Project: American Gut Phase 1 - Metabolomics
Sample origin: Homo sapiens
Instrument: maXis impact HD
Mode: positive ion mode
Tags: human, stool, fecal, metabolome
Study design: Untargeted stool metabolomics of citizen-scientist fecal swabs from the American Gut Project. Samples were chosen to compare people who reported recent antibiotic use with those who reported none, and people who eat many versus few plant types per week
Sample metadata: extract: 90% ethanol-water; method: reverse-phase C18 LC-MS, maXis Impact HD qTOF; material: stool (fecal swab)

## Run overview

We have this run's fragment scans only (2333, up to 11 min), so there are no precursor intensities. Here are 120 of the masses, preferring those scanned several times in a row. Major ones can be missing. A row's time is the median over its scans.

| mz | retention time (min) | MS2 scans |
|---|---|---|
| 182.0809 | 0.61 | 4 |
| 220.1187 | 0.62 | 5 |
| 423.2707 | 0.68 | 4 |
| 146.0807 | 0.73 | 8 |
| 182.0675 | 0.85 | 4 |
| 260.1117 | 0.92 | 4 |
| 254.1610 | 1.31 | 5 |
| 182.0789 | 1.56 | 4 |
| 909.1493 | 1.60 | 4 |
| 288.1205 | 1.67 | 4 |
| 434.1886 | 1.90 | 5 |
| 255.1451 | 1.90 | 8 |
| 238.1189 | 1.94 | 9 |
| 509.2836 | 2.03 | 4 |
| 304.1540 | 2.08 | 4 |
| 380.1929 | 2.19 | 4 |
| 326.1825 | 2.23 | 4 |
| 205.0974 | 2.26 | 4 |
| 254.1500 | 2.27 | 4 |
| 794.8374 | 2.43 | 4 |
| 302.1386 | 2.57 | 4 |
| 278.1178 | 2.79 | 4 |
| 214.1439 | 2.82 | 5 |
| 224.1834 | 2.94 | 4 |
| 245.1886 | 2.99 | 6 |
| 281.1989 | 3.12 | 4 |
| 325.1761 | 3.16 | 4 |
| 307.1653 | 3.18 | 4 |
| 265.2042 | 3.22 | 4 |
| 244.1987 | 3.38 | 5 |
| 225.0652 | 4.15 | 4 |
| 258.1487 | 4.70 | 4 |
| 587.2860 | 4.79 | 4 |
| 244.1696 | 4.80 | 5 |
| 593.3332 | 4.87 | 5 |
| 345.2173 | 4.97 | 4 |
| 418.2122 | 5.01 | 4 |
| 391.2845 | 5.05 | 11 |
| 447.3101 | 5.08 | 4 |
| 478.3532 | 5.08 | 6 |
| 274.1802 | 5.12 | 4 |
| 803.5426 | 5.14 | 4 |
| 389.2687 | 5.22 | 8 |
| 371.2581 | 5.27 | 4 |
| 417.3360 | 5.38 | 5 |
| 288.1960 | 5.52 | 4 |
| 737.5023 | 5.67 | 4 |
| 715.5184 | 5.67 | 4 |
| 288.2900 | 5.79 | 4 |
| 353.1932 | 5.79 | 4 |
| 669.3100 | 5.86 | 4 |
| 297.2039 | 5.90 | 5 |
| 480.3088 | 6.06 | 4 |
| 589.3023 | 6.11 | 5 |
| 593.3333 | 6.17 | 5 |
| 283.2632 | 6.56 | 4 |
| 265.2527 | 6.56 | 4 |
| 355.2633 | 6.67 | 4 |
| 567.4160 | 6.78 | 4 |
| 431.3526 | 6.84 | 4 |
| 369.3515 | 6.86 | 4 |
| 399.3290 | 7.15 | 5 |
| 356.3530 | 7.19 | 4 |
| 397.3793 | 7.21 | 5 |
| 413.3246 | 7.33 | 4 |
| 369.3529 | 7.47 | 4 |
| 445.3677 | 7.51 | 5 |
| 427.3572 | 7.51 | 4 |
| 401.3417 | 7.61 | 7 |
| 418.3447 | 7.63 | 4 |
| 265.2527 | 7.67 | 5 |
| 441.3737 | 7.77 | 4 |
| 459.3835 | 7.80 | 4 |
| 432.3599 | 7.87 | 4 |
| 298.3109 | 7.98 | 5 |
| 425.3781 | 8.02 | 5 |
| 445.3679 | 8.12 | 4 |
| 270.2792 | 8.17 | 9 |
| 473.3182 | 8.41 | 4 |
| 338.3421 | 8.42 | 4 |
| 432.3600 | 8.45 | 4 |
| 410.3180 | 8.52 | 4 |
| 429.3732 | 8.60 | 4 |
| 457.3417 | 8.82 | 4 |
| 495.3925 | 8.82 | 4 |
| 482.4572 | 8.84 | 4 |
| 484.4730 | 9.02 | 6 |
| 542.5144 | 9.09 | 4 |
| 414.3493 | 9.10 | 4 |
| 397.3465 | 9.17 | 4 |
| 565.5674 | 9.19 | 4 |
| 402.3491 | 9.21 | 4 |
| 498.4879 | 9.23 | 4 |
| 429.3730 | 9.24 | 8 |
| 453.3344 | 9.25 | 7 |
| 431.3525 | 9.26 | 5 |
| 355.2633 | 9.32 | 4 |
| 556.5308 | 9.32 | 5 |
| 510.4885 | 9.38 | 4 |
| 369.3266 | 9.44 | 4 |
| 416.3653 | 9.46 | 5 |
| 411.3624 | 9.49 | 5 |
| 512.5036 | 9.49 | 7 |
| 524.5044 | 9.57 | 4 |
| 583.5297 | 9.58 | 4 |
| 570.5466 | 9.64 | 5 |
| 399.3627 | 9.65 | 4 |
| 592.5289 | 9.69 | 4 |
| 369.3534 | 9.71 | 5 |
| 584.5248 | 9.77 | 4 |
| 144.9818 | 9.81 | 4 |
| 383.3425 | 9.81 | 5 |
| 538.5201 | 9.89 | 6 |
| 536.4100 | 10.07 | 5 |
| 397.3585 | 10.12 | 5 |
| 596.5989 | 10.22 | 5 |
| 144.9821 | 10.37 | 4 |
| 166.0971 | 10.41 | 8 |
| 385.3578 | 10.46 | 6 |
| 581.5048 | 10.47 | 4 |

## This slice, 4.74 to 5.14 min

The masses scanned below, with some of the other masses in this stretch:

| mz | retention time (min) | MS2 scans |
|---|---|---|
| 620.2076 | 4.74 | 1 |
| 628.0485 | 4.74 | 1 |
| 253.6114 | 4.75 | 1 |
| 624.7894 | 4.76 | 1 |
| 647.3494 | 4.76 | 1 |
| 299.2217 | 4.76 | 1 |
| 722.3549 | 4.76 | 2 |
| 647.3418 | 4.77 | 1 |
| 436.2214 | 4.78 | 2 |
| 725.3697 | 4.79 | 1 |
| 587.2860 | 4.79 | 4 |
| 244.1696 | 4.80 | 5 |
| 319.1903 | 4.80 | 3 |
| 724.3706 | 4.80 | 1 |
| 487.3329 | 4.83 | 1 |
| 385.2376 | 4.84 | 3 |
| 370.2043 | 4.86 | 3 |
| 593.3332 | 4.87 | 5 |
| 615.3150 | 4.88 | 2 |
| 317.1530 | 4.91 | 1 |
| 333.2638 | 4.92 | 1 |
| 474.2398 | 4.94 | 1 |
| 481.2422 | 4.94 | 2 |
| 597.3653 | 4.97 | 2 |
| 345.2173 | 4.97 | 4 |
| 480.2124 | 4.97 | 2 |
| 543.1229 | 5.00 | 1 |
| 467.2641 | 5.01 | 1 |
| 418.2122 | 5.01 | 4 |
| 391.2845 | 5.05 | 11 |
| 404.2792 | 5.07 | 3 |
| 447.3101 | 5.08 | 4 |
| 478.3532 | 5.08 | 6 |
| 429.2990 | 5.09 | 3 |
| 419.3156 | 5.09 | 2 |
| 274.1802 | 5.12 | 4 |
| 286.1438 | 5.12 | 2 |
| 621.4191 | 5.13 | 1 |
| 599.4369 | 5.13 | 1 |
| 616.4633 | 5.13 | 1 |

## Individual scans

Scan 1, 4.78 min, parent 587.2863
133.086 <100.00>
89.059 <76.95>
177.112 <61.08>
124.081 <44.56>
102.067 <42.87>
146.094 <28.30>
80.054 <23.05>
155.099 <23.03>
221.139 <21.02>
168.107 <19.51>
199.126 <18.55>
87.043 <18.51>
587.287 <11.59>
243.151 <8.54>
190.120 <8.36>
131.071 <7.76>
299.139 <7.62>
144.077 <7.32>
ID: Tentative composition C33H39N4O6+. This scan alone may not settle the call.
Fragment ions: m/z 87.043 C4H7O2+; m/z 131.071 C6H11O3+; m/z 144.077 C5H10N3O2+; m/z 299.139 C17H19N2O3+; m/z 587.287 C33H39N4O6+ precursor
Ranked candidates for C33H38N4O6 [M+H]+: CC=C1C(=Cc2[nH]c(C=c3[nH]c(=CC4=NC(=O)C(CC)=C4C)c(C)c3CCC(=O)O)c(CCC(=O)O)c2C)N=C(O)C1C (11%); C=Cc1c(CC2=NC(=O)C(CCC(=O)O)=C2C)[nH]c(Cc2[nH]c(CC3=NC(=O)C(CCC(=O)O)=C3C)c(C)c2CC)c1C (4%); C=CC1=C(C)C(=Cc2[nH]c(Cc3[nH]c(C=C4NC(=O)C(C=C)=C4C)c(C)c3CCC(O)O)c(CCC(=O)O)c2C)NC1=O (4%); none of these (81%)

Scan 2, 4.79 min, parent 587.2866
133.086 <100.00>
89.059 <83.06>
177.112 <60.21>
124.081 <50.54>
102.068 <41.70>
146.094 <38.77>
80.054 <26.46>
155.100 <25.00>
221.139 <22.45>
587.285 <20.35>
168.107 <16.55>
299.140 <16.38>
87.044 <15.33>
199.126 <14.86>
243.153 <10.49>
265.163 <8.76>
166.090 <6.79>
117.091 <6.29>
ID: Ion formula C33H39N4O6+; adduct and structure open. This scan alone may not settle the call.
Fragment ions: m/z 87.044 C4H7O2+; m/z 117.091 C6H13O2+; m/z 265.163 C12H25O6+; m/z 299.140 C17H19N2O3+; m/z 587.285 C33H39N4O6+ precursor
Ranked candidates for C33H38N4O6 [M+H]+: CC=C1C(=Cc2[nH]c(C=c3[nH]c(=CC4=NC(=O)C(CC)=C4C)c(C)c3CCC(=O)O)c(CCC(=O)O)c2C)N=C(O)C1C (11%); C=Cc1c(CC2=NC(=O)C(CCC(=O)O)=C2C)[nH]c(Cc2[nH]c(CC3=NC(=O)C(CCC(=O)O)=C3C)c(C)c2CC)c1C (4%); C=CC1=C(C)C(=Cc2[nH]c(Cc3[nH]c(C=C4NC(=O)C(C=C)=C4C)c(C)c3CCC(O)O)c(CCC(=O)O)c2C)NC1=O (4%); none of these (81%)

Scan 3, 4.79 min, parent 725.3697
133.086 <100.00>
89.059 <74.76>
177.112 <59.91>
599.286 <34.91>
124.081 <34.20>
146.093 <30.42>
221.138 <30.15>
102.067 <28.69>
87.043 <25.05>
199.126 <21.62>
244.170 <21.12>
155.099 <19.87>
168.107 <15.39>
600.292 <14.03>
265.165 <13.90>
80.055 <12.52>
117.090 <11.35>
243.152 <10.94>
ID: Low-mass fragments fit 89.059 C4H9O2+, 87.043 C4H7O2+. Often a marker: 89.059 (polyethylene glycol unit); isomers are possible.

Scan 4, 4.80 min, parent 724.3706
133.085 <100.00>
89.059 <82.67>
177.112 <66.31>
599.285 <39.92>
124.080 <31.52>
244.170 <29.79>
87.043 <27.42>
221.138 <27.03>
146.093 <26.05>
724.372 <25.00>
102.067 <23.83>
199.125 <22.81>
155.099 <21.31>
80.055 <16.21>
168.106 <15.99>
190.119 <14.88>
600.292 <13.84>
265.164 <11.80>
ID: Low-mass fragments fit 89.059 C4H9O2+, 87.043 C4H7O2+. Often a marker: 89.059 (polyethylene glycol unit); isomers are possible.

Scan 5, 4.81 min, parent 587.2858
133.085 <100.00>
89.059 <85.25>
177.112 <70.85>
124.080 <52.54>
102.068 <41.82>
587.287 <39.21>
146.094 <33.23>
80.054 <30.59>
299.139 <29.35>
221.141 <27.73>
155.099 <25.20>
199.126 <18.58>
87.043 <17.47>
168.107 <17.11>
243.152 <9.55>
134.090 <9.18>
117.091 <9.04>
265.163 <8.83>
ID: Tentative composition C33H39N4O6+. This scan alone may not settle the call.
Fragment ions: m/z 87.043 C4H7O2+; m/z 117.091 C6H13O2+; m/z 299.139 C17H19N2O3+; m/z 587.287 C33H39N4O6+ precursor
Ranked candidates for C33H38N4O6 [M+H]+: CC=C1C(=Cc2[nH]c(C=c3[nH]c(=CC4=NC(=O)C(CC)=C4C)c(C)c3CCC(=O)O)c(CCC(=O)O)c2C)N=C(O)C1C (15%); C=Cc1c(CC2=NC(=O)C(CCC(=O)O)=C2C)[nH]c(Cc2[nH]c(CC3=NC(=O)C(CCC(=O)O)=C3C)c(C)c2CC)c1C (3%); none of these (82%)

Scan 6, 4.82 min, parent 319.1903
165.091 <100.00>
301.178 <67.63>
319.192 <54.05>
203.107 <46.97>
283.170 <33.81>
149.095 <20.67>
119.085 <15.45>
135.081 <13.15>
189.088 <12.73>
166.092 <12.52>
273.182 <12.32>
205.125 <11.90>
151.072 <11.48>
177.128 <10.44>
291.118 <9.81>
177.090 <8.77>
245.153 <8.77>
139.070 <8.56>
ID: Ranked ion formulas (unconfirmed): C19H27O4+ 0.96. The first would be C19H26O4 as [M+H]+. Under C19H27O4+: assigned product ions: 301.178 C19H25O3+, 283.170 C19H23O2+, 245.153 C16H21O2+, 203.107 C13H15O2+, 177.128 C12H17O+, 177.090 C11H13O2+, 165.091 C10H13O2+, 135.081 C9H11O+, 119.085 C9H11+. Neutral losses: H2O to 301.178, 2 H2O to 283.170.

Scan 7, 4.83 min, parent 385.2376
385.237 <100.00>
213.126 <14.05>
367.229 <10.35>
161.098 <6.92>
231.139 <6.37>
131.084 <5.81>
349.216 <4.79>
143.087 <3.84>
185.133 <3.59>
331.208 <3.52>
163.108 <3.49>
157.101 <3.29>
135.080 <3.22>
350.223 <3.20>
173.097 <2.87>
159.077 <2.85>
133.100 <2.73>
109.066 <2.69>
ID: Tentative composition C24H33O4+.

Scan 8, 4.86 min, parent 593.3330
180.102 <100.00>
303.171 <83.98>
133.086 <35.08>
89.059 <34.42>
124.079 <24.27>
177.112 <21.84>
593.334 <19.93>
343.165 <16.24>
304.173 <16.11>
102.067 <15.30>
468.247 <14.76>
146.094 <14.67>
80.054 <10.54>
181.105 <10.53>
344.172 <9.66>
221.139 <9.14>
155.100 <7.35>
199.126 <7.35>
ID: [M+H]+ of C33H44N4O6; best candidate, uncertain: Urobilinogen, CCC1=C(C)C(Cc2[nH]c(Cc3[nH]c(CC4NC(=O)C(C)=C4CC)c(C)c3CCC(=O)O)c(CCC(=O)O)c2C)NC1=O. Likely class: Tetrapyrroles and derivatives.
Fragment ions: m/z 180.102 C10H14NO2+; m/z 303.171 C17H23N2O3+; m/z 343.165 C19H23N2O4+; m/z 468.247 C26H34N3O5+; m/z 593.334 C33H45N4O6+ precursor
Ranked candidates for C33H44N4O6 [M+H]+: Urobilinogen, CCC1=C(C)C(Cc2[nH]c(Cc3[nH]c(CC4NC(=O)C(C)=C4CC)c(C)c3CCC(=O)O)c(CCC(=O)O)c2C)NC1=O (58%); CCC1=C(C)C(Cc2[nH]c(Cc3[nH]c(CC4NC(=O)C(CC)=C4C)c(C)c3CCC(=O)O)c(CCC(=O)O)c2C)NC1=O (8%); none of these (34%)

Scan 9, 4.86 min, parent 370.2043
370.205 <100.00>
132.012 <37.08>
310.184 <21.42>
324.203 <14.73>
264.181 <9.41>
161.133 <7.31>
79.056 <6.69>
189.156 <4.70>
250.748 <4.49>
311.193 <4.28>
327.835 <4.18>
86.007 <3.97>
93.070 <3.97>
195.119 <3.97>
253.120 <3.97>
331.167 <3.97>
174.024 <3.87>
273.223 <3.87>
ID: Tentative composition C19H32NO4S+. This scan alone may not settle the call.

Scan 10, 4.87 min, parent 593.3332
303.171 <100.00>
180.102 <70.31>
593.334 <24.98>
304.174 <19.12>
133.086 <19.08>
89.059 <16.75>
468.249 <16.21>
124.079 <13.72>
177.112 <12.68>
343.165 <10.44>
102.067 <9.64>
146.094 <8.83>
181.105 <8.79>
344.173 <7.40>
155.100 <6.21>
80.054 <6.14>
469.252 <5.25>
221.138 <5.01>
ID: [M+H]+ of C33H44N4O6; best candidate, uncertain: Urobilinogen, CCC1=C(C)C(Cc2[nH]c(Cc3[nH]c(CC4NC(=O)C(C)=C4CC)c(C)c3CCC(=O)O)c(CCC(=O)O)c2C)NC1=O. Likely class: Tetrapyrroles and derivatives.
Fragment ions: m/z 180.102 C10H14NO2+; m/z 303.171 C17H23N2O3+; m/z 343.165 C19H23N2O4+; m/z 468.249 C26H34N3O5+; m/z 593.334 C33H45N4O6+ precursor
Ranked candidates for C33H44N4O6 [M+H]+: Urobilinogen, CCC1=C(C)C(Cc2[nH]c(Cc3[nH]c(CC4NC(=O)C(C)=C4CC)c(C)c3CCC(=O)O)c(CCC(=O)O)c2C)NC1=O (58%); CCC1=C(C)C(Cc2[nH]c(Cc3[nH]c(CC4NC(=O)C(CC)=C4C)c(C)c3CCC(=O)O)c(CCC(=O)O)c2C)NC1=O (8%); none of these (34%)

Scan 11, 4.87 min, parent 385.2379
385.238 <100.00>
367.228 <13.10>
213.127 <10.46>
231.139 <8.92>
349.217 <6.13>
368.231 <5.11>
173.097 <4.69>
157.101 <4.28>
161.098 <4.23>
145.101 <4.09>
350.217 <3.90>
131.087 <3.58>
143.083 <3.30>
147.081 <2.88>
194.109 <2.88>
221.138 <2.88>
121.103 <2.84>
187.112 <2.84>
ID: Ion formula C24H33O4+; adduct and structure open.

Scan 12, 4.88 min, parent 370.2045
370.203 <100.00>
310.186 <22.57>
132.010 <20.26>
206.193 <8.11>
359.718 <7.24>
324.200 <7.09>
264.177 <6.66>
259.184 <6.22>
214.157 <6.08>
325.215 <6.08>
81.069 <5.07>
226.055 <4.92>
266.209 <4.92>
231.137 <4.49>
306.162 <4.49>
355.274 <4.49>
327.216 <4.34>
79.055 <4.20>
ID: Tentative composition C19H32NO4S+. This scan alone may not settle the call.

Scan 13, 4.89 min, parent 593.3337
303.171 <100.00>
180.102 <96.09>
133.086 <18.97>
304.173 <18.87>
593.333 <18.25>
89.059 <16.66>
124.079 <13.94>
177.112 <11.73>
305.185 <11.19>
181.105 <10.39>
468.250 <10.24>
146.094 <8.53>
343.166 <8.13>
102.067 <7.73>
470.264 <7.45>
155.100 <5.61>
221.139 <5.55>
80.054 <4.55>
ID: [M+H]+ of C33H44N4O6; best candidate, uncertain: Urobilinogen, CCC1=C(C)C(Cc2[nH]c(Cc3[nH]c(CC4NC(=O)C(C)=C4CC)c(C)c3CCC(=O)O)c(CCC(=O)O)c2C)NC1=O. Likely class: Tetrapyrroles and derivatives.
Fragment ions: m/z 180.102 C10H14NO2+; m/z 303.171 C17H23N2O3+; m/z 305.185 C17H25N2O3+; m/z 343.166 C19H23N2O4+; m/z 468.250 C26H34N3O5+; m/z 470.264 C26H36N3O5+; m/z 593.333 C33H45N4O6+ precursor
Ranked candidates for C33H44N4O6 [M+H]+: Urobilinogen, CCC1=C(C)C(Cc2[nH]c(Cc3[nH]c(CC4NC(=O)C(C)=C4CC)c(C)c3CCC(=O)O)c(CCC(=O)O)c2C)NC1=O (58%); CCC1=C(C)C(Cc2[nH]c(Cc3[nH]c(CC4NC(=O)C(CC)=C4C)c(C)c3CCC(=O)O)c(CCC(=O)O)c2C)NC1=O (8%); none of these (34%)

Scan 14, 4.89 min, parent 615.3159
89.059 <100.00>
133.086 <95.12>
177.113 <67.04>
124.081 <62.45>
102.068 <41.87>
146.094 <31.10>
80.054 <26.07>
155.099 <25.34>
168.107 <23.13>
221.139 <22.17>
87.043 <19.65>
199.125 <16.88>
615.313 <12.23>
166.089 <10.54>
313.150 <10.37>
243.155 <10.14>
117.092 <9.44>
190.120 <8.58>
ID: Elutes with scan 8, and the two masses fit one molecule, C33H44N4O6, as [M+H]+ there and [M+Na]+ here. That would make the ion C33H44N4NaO6+.
Fragment ions: m/z 87.043 C4H7O2+; m/z 117.092 C6H13O2+; m/z 146.094 C8H13NNa+; m/z 190.120 C10H17NNaO+; m/z 313.150 C13H21N4O5+
Ranked candidates for C33H44N4O6 [M+Na]+: Urobilinogen, CCC1=C(C)C(Cc2[nH]c(Cc3[nH]c(CC4NC(=O)C(C)=C4CC)c(C)c3CCC(=O)O)c(CCC(=O)O)c2C)NC1=O (53%); CCC1=C(C)C(Cc2[nH]c(Cc3[nH]c(CC4NC(=O)C(CC)=C4C)c(C)c3CCC(=O)O)c(CCC(=O)O)c2C)NC1=O (10%); none of these (37%)

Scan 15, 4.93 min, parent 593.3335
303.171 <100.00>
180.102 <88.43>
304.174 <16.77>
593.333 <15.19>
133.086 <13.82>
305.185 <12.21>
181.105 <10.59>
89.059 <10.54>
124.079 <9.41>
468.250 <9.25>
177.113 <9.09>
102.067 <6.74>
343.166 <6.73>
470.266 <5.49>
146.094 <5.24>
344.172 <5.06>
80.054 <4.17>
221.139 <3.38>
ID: [M+H]+ of C33H44N4O6; best candidate, uncertain: Urobilinogen, CCC1=C(C)C(Cc2[nH]c(Cc3[nH]c(CC4NC(=O)C(C)=C4CC)c(C)c3CCC(=O)O)c(CCC(=O)O)c2C)NC1=O. Likely class: Tetrapyrroles and derivatives.
Fragment ions: m/z 180.102 C10H14NO2+; m/z 303.171 C17H23N2O3+; m/z 305.185 C17H25N2O3+; m/z 343.166 C19H23N2O4+; m/z 468.250 C26H34N3O5+; m/z 593.333 C33H45N4O6+ precursor
Ranked candidates for C33H44N4O6 [M+H]+: Urobilinogen, CCC1=C(C)C(Cc2[nH]c(Cc3[nH]c(CC4NC(=O)C(C)=C4CC)c(C)c3CCC(=O)O)c(CCC(=O)O)c2C)NC1=O (58%); CCC1=C(C)C(Cc2[nH]c(Cc3[nH]c(CC4NC(=O)C(CC)=C4C)c(C)c3CCC(=O)O)c(CCC(=O)O)c2C)NC1=O (8%); none of these (34%)

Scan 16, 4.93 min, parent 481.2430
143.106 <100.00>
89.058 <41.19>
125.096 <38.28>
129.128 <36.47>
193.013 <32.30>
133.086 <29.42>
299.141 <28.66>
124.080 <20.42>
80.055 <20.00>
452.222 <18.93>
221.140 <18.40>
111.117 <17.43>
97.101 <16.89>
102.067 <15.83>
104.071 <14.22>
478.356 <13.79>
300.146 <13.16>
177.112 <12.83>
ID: Low-mass fragments fit 129.128 C8H17O+, 125.096 C8H13O+, 111.117 C8H15+, 104.071 C4H10NO2+, 97.101 C7H13+.

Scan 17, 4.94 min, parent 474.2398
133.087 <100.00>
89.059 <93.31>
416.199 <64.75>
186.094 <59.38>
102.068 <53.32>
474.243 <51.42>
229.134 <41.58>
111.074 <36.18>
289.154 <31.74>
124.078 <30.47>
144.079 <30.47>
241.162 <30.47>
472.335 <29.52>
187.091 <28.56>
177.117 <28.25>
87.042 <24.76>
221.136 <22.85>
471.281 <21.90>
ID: Low-mass fragments fit 89.059 C4H9O2+. Often a marker: 89.059 (polyethylene glycol unit); isomers are possible.

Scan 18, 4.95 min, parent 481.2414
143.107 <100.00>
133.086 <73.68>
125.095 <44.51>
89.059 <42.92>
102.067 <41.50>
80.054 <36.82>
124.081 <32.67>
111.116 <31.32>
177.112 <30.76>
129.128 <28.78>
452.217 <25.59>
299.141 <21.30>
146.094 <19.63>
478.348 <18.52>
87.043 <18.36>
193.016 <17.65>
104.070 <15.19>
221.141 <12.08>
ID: Low-mass fragments fit 143.107 C8H15O2+, 104.070 C4H10NO2+.

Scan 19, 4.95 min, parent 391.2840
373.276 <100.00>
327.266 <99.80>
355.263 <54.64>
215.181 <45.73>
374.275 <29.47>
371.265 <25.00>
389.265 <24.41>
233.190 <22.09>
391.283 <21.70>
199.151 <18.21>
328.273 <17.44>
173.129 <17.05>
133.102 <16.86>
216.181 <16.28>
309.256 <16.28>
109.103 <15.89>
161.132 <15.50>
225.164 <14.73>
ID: Ion formula C24H39O4+; adduct and structure open. This scan alone may not settle the call.

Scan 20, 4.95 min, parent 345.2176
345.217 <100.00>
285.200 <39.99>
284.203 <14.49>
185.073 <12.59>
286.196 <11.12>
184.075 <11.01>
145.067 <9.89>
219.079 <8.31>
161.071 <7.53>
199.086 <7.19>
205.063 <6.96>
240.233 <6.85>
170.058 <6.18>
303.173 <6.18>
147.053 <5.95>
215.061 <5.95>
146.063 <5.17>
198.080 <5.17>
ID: Ion formula C20H29N2O3+; adduct and structure open. This scan alone may not settle the call.

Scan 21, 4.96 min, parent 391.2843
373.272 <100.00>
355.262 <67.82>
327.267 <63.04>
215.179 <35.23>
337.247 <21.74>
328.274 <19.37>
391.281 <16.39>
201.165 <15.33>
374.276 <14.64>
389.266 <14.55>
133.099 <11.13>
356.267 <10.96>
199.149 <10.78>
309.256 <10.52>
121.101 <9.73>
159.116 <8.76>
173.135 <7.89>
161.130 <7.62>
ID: Ion formula C24H39O4+; adduct and structure open. This scan alone may not settle the call.
Fragment ions: m/z 121.101 C9H13+; m/z 159.116 C12H15+; m/z 215.179 C16H23+; m/z 327.267 C23H35O+ (loss of CH2O2 + H2O); m/z 355.262 C24H35O2+ (loss of 2 H2O); m/z 373.272 C24H37O3+ (loss of H2O); m/z 391.281 C24H39O4+ precursor

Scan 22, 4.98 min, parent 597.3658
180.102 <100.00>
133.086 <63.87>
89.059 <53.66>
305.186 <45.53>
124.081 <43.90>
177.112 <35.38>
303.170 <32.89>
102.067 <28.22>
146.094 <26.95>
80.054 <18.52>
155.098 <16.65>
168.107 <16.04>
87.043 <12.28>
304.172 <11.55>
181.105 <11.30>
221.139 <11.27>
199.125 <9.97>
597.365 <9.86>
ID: Likely Stercobilinogen, CCC1C(=O)NC(Cc2[nH]c(Cc3[nH]c(CC4NC(=O)C(C)C4CC)c(C)c3CCC(=O)O)c(CCC(=O)O)c2C)C1C (C33H48N4O6, [M+H]+).
Fragment ions: m/z 87.043 C4H7O2+; m/z 180.102 C10H14NO2+; m/z 303.170 C17H23N2O3+; m/z 305.186 C17H25N2O3+; m/z 597.365 C33H49N4O6+ precursor
Ranked candidates for C33H48N4O6 [M+H]+: Stercobilinogen, CCC1C(=O)NC(Cc2[nH]c(Cc3[nH]c(CC4NC(=O)C(C)C4CC)c(C)c3CCC(=O)O)c(CCC(=O)O)c2C)C1C (71%); none of these (29%)

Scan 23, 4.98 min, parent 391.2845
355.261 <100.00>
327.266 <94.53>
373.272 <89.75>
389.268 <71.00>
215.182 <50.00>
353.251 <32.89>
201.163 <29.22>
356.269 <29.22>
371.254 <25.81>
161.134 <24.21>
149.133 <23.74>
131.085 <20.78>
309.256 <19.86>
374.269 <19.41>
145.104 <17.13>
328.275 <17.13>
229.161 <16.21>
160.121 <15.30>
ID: Tentatively 12-Ketolithocholic acid, CC(CCC(=O)O)C1CCC2C3CCC4CC(O)CCC4(C)C3CC(=O)C12C or a related isomer (C24H38O4, [M+H]+).

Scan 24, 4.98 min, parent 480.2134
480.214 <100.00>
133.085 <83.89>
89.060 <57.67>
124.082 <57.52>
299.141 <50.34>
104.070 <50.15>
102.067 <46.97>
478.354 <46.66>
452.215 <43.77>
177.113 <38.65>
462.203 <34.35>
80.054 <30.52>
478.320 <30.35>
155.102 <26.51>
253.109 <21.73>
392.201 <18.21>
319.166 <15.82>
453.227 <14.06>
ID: Tentative composition C26H30N3O6+. This scan alone may not settle the call.
Fragment ions: m/z 104.070 C4H10NO2+; m/z 253.109 C16H15NO2+•; m/z 299.141 C20H17N3+•; m/z 319.166 C17H23N2O4+; m/z 462.203 C26H28N3O5+ (loss of H2O); m/z 480.214 C26H30N3O6+ precursor

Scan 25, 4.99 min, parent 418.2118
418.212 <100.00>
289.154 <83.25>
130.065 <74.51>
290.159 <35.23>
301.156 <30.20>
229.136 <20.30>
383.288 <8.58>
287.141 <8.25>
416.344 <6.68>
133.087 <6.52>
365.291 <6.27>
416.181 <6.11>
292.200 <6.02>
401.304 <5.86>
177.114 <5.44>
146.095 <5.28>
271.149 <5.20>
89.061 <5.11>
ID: C25H28N3O3+; most likely C25H27N3O3 as [M+H]+. No structure assigned. This scan alone may not settle the call.
Fragment ions: m/z 130.065 C9H8N+; m/z 146.095 C10H12N+; m/z 289.154 C16H21N2O3+; m/z 301.156 C17H21N2O3+; m/z 418.212 C25H28N3O3+ precursor
Ranked candidates for C25H27N3O3 [M+H]+: OC1CCC(Cc2cc(-c3ccccc3)on2)OC1CNCc1c[nH]c2ccccc12 (28%); none of these (72%)

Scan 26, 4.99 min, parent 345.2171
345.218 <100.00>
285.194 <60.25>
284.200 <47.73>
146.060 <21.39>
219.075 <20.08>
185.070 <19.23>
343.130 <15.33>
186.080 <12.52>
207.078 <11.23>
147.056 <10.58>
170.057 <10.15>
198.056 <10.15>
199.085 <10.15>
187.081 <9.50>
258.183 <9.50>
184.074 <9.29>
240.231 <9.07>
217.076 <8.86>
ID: Ion formula C20H29N2O3+; adduct and structure open. This scan alone may not settle the call.

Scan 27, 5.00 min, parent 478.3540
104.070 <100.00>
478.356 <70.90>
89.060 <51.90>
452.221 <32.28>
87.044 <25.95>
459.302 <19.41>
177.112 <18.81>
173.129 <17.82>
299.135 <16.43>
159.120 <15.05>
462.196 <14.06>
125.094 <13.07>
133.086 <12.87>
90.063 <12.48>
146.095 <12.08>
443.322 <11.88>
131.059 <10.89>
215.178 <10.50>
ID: Low-mass fragments fit 89.060 C4H9O2+, 87.044 C4H7O2+. Often a marker: 89.060 (polyethylene glycol unit); isomers are possible.

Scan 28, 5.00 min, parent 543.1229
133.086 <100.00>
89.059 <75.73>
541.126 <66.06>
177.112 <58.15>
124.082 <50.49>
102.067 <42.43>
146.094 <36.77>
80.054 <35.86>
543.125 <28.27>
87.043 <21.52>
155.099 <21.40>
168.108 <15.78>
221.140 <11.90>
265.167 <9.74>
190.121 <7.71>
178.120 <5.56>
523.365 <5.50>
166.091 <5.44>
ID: Low-mass fragments fit 89.059 C4H9O2+. Often a marker: 89.059 (polyethylene glycol unit); isomers are possible.

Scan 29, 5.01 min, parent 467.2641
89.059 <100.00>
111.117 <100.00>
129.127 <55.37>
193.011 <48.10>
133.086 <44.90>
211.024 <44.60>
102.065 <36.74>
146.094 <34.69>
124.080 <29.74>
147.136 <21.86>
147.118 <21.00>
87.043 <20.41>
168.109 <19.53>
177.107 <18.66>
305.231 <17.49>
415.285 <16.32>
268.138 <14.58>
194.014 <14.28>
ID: Low-mass fragments fit 111.117 C8H15+, 89.059 C4H9O2+, 87.043 C4H7O2+. Often a marker: 89.059 (polyethylene glycol unit); isomers are possible.

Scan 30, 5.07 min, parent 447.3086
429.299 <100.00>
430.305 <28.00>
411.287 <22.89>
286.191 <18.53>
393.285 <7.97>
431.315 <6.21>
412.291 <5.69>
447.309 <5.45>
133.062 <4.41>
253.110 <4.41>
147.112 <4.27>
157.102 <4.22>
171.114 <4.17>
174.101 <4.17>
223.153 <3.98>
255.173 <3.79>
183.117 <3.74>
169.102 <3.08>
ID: Tentative composition C25H44NaO5+.

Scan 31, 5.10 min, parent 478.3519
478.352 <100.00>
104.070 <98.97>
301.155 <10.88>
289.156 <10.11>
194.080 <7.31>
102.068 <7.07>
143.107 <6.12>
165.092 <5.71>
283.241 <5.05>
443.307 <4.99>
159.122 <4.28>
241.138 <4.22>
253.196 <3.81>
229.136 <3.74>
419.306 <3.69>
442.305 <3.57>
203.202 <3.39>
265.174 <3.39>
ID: Tentative composition C28H48NO5+. Likely class: Steroids and steroid derivatives.
Fragment ions: m/z 104.070 C4H10NO2+; m/z 143.107 C8H15O2+; m/z 165.092 C10H13O2+; m/z 194.080 C10H12NO3+; m/z 283.241 C21H31+; m/z 478.352 C28H48NO5+ precursor
Ranked candidates for C28H47NO5 [M+H]+: CC(CNC(=O)CCC(C)C1CCC2C3C(O)CC4CC(O)CCC4(C)C3CCC12C)C(=O)O (7%); CCOC(=O)CNC(=O)CCC(C)C1CCC2C3C(O)CC4CC(O)CCC4(C)C3CCC12C (7%); CC(CC(=O)O)NC(=O)CCC(C)C1CCC2C3C(O)CC4CC(O)CCC4(C)C3CCC12C (7%); COC(=O)CCNC(=O)CCC(C)C1CCC2C3C(O)CC4CC(O)CCC4(C)C3CCC12C (5%); CCOC(=O)CNC(=O)CCC(C)C1CCC2C3CCC4CC(O)CCC4(C)C3CC(O)C12C (5%); none of these (69%)

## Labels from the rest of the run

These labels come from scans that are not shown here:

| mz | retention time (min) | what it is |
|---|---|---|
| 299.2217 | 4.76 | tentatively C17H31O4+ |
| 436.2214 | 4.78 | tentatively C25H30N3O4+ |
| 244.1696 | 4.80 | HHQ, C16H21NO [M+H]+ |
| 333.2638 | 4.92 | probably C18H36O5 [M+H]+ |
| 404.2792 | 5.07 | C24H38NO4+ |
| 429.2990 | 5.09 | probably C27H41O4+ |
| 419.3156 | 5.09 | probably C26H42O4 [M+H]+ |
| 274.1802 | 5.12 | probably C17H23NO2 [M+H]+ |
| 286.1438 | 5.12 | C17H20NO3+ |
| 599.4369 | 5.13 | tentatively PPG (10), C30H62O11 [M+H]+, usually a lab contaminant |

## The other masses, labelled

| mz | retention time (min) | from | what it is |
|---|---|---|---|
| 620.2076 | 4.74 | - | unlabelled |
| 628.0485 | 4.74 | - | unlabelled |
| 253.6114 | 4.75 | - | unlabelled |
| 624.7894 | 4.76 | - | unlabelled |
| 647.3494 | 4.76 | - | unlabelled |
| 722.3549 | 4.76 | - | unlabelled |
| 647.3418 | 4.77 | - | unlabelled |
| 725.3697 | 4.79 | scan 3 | unlabelled |
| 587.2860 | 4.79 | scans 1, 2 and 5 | tentatively C33H39N4O6+ |
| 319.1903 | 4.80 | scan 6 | unlabelled |
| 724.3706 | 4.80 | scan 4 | unlabelled |
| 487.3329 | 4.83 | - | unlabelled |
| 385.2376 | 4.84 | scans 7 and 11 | tentatively C24H33O4+ |
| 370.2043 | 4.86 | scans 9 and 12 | tentatively C19H32NO4S+ |
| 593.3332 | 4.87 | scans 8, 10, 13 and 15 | tentatively Urobilinogen, C33H44N4O6 [M+H]+ |
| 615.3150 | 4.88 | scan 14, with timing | probably [M+Na]+ of the molecule that gives 593.3332 (tentatively Urobilinogen) |
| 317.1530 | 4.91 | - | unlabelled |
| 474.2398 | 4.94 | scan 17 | unlabelled |
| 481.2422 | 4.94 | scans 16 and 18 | unlabelled |
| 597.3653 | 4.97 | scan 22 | likely Stercobilinogen, C33H48N4O6 [M+H]+ |
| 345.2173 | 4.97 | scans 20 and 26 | probably C20H29N2O3+ |
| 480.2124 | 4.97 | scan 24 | tentatively C26H30N3O6+ |
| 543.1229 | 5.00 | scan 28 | unlabelled |
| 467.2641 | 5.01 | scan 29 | unlabelled |
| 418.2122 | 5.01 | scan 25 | probably C25H27N3O3 [M+H]+ |
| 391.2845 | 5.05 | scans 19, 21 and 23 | tentatively 12-Ketolithocholic acid or an isomer, C24H38O4 [M+H]+ |
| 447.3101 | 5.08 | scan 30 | tentatively C25H44NaO5+ |
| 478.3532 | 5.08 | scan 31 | tentatively C28H48NO5+ |
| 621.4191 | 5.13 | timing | probably [M+Na]+ of the molecule that gives 599.4369 (tentatively PPG (10)), usually a lab contaminant |
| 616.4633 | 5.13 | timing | probably [M+NH4]+ of the molecule that gives 599.4369 (tentatively PPG (10)), usually a lab contaminant |

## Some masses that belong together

- At 4.87 min, 2 masses probably come from one molecule, tentatively Urobilinogen (C33H44N4O6): 593.3332 [M+H]+ and 615.3150 [M+Na]+.
- At 5.13 min, 3 masses probably come from one molecule, tentatively PPG (10) (C30H62O11), usually a lab contaminant: 599.4369 [M+H]+, 621.4191 [M+Na]+ and 616.4633 [M+NH4]+.